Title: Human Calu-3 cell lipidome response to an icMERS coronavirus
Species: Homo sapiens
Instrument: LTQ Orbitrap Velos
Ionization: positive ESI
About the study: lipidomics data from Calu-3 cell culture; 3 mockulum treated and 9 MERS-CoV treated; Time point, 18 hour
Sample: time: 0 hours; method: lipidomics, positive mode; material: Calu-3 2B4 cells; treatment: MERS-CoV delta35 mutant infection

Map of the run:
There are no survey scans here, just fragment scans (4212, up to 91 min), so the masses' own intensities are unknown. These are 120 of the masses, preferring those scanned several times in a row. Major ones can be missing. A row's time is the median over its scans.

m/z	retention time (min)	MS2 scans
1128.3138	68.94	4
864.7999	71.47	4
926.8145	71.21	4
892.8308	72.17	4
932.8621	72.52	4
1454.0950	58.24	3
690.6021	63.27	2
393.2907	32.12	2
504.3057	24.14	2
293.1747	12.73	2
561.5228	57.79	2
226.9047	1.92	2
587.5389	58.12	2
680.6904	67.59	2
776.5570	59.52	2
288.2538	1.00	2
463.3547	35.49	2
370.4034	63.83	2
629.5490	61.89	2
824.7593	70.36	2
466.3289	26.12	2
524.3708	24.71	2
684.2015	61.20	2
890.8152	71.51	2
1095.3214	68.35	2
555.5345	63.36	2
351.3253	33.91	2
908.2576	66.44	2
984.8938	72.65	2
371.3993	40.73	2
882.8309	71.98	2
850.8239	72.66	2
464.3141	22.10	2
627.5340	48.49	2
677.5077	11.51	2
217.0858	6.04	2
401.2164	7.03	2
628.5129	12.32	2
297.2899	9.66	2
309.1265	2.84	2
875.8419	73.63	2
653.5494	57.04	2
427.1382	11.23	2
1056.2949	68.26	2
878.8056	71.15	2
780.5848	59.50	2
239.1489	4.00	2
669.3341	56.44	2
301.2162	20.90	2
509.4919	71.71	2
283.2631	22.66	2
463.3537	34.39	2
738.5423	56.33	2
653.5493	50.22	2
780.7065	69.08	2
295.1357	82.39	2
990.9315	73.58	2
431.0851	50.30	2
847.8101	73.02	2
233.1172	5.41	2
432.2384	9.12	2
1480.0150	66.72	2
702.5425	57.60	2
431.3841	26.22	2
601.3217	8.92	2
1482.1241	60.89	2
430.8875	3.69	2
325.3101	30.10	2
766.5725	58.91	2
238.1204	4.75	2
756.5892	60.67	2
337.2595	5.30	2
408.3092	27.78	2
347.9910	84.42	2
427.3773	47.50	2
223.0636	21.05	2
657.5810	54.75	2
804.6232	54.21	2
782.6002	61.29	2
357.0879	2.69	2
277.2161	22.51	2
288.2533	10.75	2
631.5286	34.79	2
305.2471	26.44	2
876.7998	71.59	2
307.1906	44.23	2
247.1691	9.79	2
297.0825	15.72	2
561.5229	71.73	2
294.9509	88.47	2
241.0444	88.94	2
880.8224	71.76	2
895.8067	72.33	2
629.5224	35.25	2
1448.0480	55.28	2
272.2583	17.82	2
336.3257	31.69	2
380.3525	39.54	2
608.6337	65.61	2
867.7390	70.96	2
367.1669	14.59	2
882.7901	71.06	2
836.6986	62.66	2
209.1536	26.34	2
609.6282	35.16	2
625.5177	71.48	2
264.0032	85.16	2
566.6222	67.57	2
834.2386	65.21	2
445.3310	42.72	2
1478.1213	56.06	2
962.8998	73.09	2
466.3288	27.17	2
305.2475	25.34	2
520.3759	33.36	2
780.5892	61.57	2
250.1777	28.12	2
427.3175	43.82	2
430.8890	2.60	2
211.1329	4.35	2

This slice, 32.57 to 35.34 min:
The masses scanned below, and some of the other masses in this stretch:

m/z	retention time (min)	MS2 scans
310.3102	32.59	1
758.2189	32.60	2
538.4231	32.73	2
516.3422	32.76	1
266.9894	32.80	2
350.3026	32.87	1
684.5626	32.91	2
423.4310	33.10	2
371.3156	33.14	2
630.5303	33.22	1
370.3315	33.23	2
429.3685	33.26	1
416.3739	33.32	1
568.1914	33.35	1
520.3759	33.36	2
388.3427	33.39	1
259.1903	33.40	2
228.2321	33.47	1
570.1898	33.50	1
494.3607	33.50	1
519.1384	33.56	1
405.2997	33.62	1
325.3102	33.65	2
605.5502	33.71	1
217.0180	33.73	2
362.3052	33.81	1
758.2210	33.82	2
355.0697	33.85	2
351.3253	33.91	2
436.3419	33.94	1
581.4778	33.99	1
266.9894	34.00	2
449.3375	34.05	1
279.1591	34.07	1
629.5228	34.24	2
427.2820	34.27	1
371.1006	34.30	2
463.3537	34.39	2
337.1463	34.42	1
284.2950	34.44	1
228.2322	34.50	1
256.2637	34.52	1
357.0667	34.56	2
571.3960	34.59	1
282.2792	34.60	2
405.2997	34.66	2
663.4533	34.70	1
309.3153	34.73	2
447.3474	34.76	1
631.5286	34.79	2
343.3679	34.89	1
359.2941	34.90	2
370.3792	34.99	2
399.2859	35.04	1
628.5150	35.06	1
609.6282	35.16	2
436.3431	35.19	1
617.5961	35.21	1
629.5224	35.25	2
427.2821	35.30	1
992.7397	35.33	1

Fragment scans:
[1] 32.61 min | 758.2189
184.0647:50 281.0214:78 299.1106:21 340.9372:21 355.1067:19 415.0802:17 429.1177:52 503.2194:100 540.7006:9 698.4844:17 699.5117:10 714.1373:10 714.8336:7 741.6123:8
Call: Likely siloxane background ion. This scan alone may not settle the call. Estimated probability 0.93.

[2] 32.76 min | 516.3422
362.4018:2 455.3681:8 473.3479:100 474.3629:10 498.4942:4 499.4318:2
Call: The ion is C25H52NNaO6P+. This ion alone may not settle the call. Some main peaks are unassigned, so the spectrum may be mixed.

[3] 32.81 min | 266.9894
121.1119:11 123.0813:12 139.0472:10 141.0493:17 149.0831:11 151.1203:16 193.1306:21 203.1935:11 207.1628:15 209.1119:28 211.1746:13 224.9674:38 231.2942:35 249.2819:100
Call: Likely inorganic or metal-containing ion. This scan alone may not settle the call. Estimated probability 0.78.

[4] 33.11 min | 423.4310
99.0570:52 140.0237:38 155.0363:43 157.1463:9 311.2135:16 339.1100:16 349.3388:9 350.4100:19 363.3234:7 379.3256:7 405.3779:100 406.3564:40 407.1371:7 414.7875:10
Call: Tentative composition C27H55N2O+. This scan alone may not settle the call. Some main peaks are unassigned, so the spectrum may be mixed.

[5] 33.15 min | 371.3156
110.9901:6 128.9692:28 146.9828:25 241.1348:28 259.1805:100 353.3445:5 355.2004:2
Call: The ion is C22H43O4+. This scan alone may not settle the call. Some main peaks are unassigned, so the spectrum may be mixed.

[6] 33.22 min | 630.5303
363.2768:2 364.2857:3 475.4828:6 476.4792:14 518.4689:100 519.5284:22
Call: Likely inorganic or metal-containing ion. This scan alone may not settle the call. Estimated probability 0.78.

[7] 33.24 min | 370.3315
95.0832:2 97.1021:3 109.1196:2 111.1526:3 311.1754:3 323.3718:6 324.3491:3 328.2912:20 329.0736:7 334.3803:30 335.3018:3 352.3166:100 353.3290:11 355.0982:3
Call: Tentative composition C22H44NO3+.

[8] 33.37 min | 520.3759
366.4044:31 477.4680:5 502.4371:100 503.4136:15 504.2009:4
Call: The ion is C27H55NO6P+. This scan alone may not settle the call. Some main peaks are unassigned, so the spectrum may be mixed.

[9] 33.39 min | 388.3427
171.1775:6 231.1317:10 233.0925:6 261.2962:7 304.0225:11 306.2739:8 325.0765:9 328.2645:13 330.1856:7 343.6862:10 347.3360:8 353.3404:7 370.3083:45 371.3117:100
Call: Tentative composition C22H46NO4+. This scan alone may not settle the call.

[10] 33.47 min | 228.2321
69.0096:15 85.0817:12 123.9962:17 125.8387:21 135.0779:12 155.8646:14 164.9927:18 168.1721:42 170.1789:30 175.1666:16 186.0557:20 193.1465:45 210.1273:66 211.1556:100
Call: Tentative composition C14H30NO+. This scan alone may not settle the call.

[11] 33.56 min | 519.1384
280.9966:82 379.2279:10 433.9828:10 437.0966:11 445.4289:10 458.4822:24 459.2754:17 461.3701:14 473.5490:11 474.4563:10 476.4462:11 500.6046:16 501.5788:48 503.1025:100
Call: Likely siloxane background ion. This scan alone may not settle the call. Estimated probability 0.93.

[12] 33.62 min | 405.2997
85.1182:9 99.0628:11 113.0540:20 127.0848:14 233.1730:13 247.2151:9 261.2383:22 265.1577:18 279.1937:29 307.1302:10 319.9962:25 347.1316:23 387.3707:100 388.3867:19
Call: Tentative composition C25H41O4+. This scan alone may not settle the call. Some main peaks are unassigned, so the spectrum may be mixed.

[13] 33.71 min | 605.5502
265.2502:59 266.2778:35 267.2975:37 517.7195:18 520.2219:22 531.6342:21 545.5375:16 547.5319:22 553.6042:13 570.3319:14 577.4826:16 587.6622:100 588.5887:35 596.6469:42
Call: The ion is C39H73O4+. This scan alone may not settle the call.

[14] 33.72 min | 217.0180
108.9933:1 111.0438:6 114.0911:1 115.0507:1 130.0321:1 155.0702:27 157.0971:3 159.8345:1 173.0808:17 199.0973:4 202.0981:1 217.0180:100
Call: Low-mass fragments fit 111.0438 C6H7O2+.

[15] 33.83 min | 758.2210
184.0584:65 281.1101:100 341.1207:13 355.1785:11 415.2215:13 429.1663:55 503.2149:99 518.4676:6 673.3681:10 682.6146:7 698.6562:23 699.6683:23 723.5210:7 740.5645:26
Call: Likely siloxane background ion. This scan alone may not settle the call. Estimated probability 0.93.

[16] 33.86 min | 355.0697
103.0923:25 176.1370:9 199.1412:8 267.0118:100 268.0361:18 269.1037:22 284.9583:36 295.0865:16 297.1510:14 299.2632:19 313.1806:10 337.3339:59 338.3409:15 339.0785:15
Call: Likely siloxane background ion. This scan alone may not settle the call. Estimated probability 0.93.

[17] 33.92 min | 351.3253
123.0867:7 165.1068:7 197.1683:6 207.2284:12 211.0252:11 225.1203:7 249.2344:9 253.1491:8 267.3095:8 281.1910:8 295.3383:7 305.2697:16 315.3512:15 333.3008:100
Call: The ion is C23H43O2+. This scan alone may not settle the call. Some main peaks are unassigned, so the spectrum may be mixed.

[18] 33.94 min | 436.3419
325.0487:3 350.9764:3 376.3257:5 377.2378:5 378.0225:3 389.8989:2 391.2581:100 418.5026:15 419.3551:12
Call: Tentative composition C26H46NO4+. Some main peaks are unassigned, so the spectrum may be mixed.

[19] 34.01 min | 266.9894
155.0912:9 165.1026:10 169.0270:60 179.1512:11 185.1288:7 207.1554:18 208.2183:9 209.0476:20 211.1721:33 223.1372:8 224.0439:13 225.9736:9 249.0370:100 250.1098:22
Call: Likely inorganic or metal-containing ion. This scan alone may not settle the call. Estimated probability 0.78.

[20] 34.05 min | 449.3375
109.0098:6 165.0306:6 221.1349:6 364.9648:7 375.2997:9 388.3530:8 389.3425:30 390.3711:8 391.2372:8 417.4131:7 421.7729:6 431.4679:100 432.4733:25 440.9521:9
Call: Tentative composition C26H45N2O4+. This scan alone may not settle the call.

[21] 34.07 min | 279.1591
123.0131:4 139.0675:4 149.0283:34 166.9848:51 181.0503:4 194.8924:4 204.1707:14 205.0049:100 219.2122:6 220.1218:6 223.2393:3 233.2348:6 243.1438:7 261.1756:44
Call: The ion is C16H23O4+. This scan alone may not settle the call. Some main peaks are unassigned, so the spectrum may be mixed.

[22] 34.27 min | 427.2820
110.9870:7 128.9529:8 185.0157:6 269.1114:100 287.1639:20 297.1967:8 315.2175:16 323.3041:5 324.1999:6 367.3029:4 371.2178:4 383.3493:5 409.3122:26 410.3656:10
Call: Tentative composition C25H40NaO4+. This ion alone may not settle the call.

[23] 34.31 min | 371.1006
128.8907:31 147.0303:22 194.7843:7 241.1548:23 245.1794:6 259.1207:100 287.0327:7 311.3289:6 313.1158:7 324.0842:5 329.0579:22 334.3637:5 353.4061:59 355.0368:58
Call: Likely siloxane background ion. This scan alone may not settle the call. Estimated probability 0.93.

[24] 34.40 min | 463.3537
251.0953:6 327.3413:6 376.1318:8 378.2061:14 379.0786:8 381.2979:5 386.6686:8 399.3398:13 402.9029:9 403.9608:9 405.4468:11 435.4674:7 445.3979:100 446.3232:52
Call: Tentative composition C27H47N2O4+. This scan alone may not settle the call.

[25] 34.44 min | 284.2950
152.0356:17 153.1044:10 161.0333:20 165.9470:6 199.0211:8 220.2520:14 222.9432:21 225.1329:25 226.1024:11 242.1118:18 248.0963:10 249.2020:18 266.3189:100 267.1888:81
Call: Tentative composition C18H38NO+.

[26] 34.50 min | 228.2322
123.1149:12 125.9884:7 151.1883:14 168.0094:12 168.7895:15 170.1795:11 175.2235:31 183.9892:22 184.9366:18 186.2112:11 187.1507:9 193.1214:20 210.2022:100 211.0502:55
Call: Tentative composition C14H30NO+. This scan alone may not settle the call. Some main peaks are unassigned, so the spectrum may be mixed.

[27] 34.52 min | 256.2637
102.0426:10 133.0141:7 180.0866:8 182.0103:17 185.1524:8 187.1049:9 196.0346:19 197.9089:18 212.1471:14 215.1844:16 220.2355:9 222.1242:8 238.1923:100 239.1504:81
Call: Tentative composition C16H34NO+. This scan alone may not settle the call.

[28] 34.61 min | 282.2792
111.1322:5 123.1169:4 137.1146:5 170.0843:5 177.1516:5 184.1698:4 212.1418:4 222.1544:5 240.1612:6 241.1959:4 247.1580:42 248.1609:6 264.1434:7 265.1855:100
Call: Tentative composition C18H36NO+. Some main peaks are unassigned, so the spectrum may be mixed.

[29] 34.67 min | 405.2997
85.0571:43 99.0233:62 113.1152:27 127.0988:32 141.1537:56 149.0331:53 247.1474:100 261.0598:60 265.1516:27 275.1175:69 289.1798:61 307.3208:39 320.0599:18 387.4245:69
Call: Tentative composition C25H41O4+. This scan alone may not settle the call. Some main peaks are unassigned, so the spectrum may be mixed.

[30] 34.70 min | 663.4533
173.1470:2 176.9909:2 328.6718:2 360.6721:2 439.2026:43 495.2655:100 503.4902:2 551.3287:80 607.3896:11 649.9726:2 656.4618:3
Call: [M+H]+ of C42H63O4P; probably Tris(2,4-di-tert-butylphenyl)phosphate, CC(C)(C)c1ccc(OP(=O)(Oc2ccc(C(C)(C)C)cc2C(C)(C)C)Oc2ccc(C(C)(C)C)cc2C(C)(C)C)c(C(C)(C)C)c1 or a near isomer. Estimated probability 0.75. Likely class: Organic phosphoric acids and derivatives.
Annotated peaks:
607.3896 C38H56O4P+
551.3287 C34H48O4P+
495.2655 C30H40O4P+
439.2026 C26H32O4P+
Possible structures for C42H63O4P [M+H]+ (probability):
Tris(2,4-di-tert-butylphenyl)phosphate, CC(C)(C)c1ccc(OP(=O)(Oc2ccc(C(C)(C)C)cc2C(C)(C)C)Oc2ccc(C(C)(C)C)cc2C(C)(C)C)c(C(C)(C)C)c1 0.40
tris(3,5-ditert-butylphenyl) phosphate, CC(C)(C)c1cc(OP(=O)(Oc2cc(C(C)(C)C)cc(C(C)(C)C)c2)Oc2cc(C(C)(C)C)cc(C(C)(C)C)c2)cc(C(C)(C)C)c1 0.04
other 0.56

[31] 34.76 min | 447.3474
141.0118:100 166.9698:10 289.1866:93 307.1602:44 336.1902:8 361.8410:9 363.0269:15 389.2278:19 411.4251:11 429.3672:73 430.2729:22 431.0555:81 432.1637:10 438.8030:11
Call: Tentative composition C28H47O4+. This scan alone may not settle the call. Some main peaks are unassigned, so the spectrum may be mixed.

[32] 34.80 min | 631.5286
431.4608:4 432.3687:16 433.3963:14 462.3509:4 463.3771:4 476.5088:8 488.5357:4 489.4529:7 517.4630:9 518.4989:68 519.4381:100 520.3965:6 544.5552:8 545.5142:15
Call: Tentative composition C40H71O5+.

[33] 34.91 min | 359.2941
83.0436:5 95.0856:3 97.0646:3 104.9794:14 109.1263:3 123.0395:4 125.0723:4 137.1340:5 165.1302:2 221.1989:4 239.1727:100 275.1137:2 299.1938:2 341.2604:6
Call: The ion is C24H39O2+. This scan alone may not settle the call. Some main peaks are unassigned, so the spectrum may be mixed.

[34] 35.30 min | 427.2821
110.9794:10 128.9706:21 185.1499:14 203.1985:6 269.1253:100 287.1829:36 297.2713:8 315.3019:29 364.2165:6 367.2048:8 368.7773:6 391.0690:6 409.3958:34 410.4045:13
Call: Tentative composition C25H40NaO4+. This ion alone may not settle the call.

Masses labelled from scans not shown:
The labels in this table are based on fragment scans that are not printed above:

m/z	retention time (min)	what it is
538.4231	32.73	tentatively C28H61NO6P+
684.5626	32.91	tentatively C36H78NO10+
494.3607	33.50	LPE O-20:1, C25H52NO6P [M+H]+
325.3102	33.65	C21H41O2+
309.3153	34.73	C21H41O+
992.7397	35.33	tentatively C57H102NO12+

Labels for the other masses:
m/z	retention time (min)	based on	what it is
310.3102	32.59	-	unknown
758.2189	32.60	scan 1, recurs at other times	probably a siloxane background ion (perhaps background, or a peak's tail)
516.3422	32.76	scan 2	probably C25H52NNaO6P+ (the spectrum may be mixed)
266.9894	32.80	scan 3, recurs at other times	probably an inorganic or metal-containing ion (perhaps background, or a peak's tail)
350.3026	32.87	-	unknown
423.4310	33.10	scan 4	tentatively C27H55N2O+ (the spectrum may be mixed)
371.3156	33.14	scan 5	probably C22H43O4+ (the spectrum may be mixed)
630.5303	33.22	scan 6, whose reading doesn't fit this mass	unknown
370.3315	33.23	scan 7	tentatively C22H44NO3+
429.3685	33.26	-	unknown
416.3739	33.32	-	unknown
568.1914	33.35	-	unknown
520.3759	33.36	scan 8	probably C27H55NO6P+ (the spectrum may be mixed)
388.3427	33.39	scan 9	tentatively C22H46NO4+
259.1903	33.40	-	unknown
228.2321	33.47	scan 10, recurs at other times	tentatively C14H30NO+ (perhaps background, or a peak's tail)
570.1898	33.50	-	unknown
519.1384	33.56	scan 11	probably a siloxane background ion
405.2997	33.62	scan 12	tentatively C25H41O4+ (the spectrum may be mixed)
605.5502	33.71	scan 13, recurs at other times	probably C39H73O4+ (perhaps background, or a peak's tail)
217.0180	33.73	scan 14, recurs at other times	unknown (perhaps background, or a peak's tail)
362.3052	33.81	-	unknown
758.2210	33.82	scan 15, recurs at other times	probably a siloxane background ion (perhaps background, or a peak's tail)
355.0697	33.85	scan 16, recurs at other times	probably a siloxane background ion (perhaps background, or a peak's tail)
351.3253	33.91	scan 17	probably C23H43O2+ (the spectrum may be mixed)
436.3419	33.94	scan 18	tentatively C26H46NO4+ (the spectrum may be mixed)
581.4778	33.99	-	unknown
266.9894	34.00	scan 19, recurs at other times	probably an inorganic or metal-containing ion (perhaps background, or a peak's tail)
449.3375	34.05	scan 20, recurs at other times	tentatively C26H45N2O4+ (perhaps background, or a peak's tail)
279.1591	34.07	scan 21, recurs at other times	probably C16H23O4+ (the spectrum may be mixed) (perhaps background, or a peak's tail)
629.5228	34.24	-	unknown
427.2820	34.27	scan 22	tentatively C25H40NaO4+
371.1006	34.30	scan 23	probably a siloxane background ion
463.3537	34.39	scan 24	tentatively C27H47N2O4+
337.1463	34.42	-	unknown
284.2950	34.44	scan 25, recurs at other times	tentatively C18H38NO+ (perhaps background, or a peak's tail)
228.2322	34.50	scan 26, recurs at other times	tentatively C14H30NO+ (the spectrum may be mixed) (perhaps background, or a peak's tail)
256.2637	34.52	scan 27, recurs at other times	tentatively C16H34NO+ (perhaps background, or a peak's tail)
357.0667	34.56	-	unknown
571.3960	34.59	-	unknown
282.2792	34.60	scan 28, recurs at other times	tentatively C18H36NO+ (the spectrum may be mixed) (perhaps background, or a peak's tail)
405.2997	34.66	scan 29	tentatively C25H41O4+ (the spectrum may be mixed)
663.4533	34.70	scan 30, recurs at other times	likely Tris(2,4-di-tert-butylphenyl)phosphate or an isomer, C42H63O4P [M+H]+, usually a lab contaminant (perhaps background, or a peak's tail)
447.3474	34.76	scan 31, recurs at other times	tentatively C28H47O4+ (the spectrum may be mixed) (perhaps background, or a peak's tail)
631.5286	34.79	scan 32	tentatively C40H71O5+
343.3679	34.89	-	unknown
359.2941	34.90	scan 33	probably C24H39O2+ (the spectrum may be mixed)
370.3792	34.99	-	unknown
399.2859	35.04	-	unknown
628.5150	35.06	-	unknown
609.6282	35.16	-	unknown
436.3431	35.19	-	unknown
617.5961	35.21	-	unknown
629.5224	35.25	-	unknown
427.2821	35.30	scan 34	tentatively C25H40NaO4+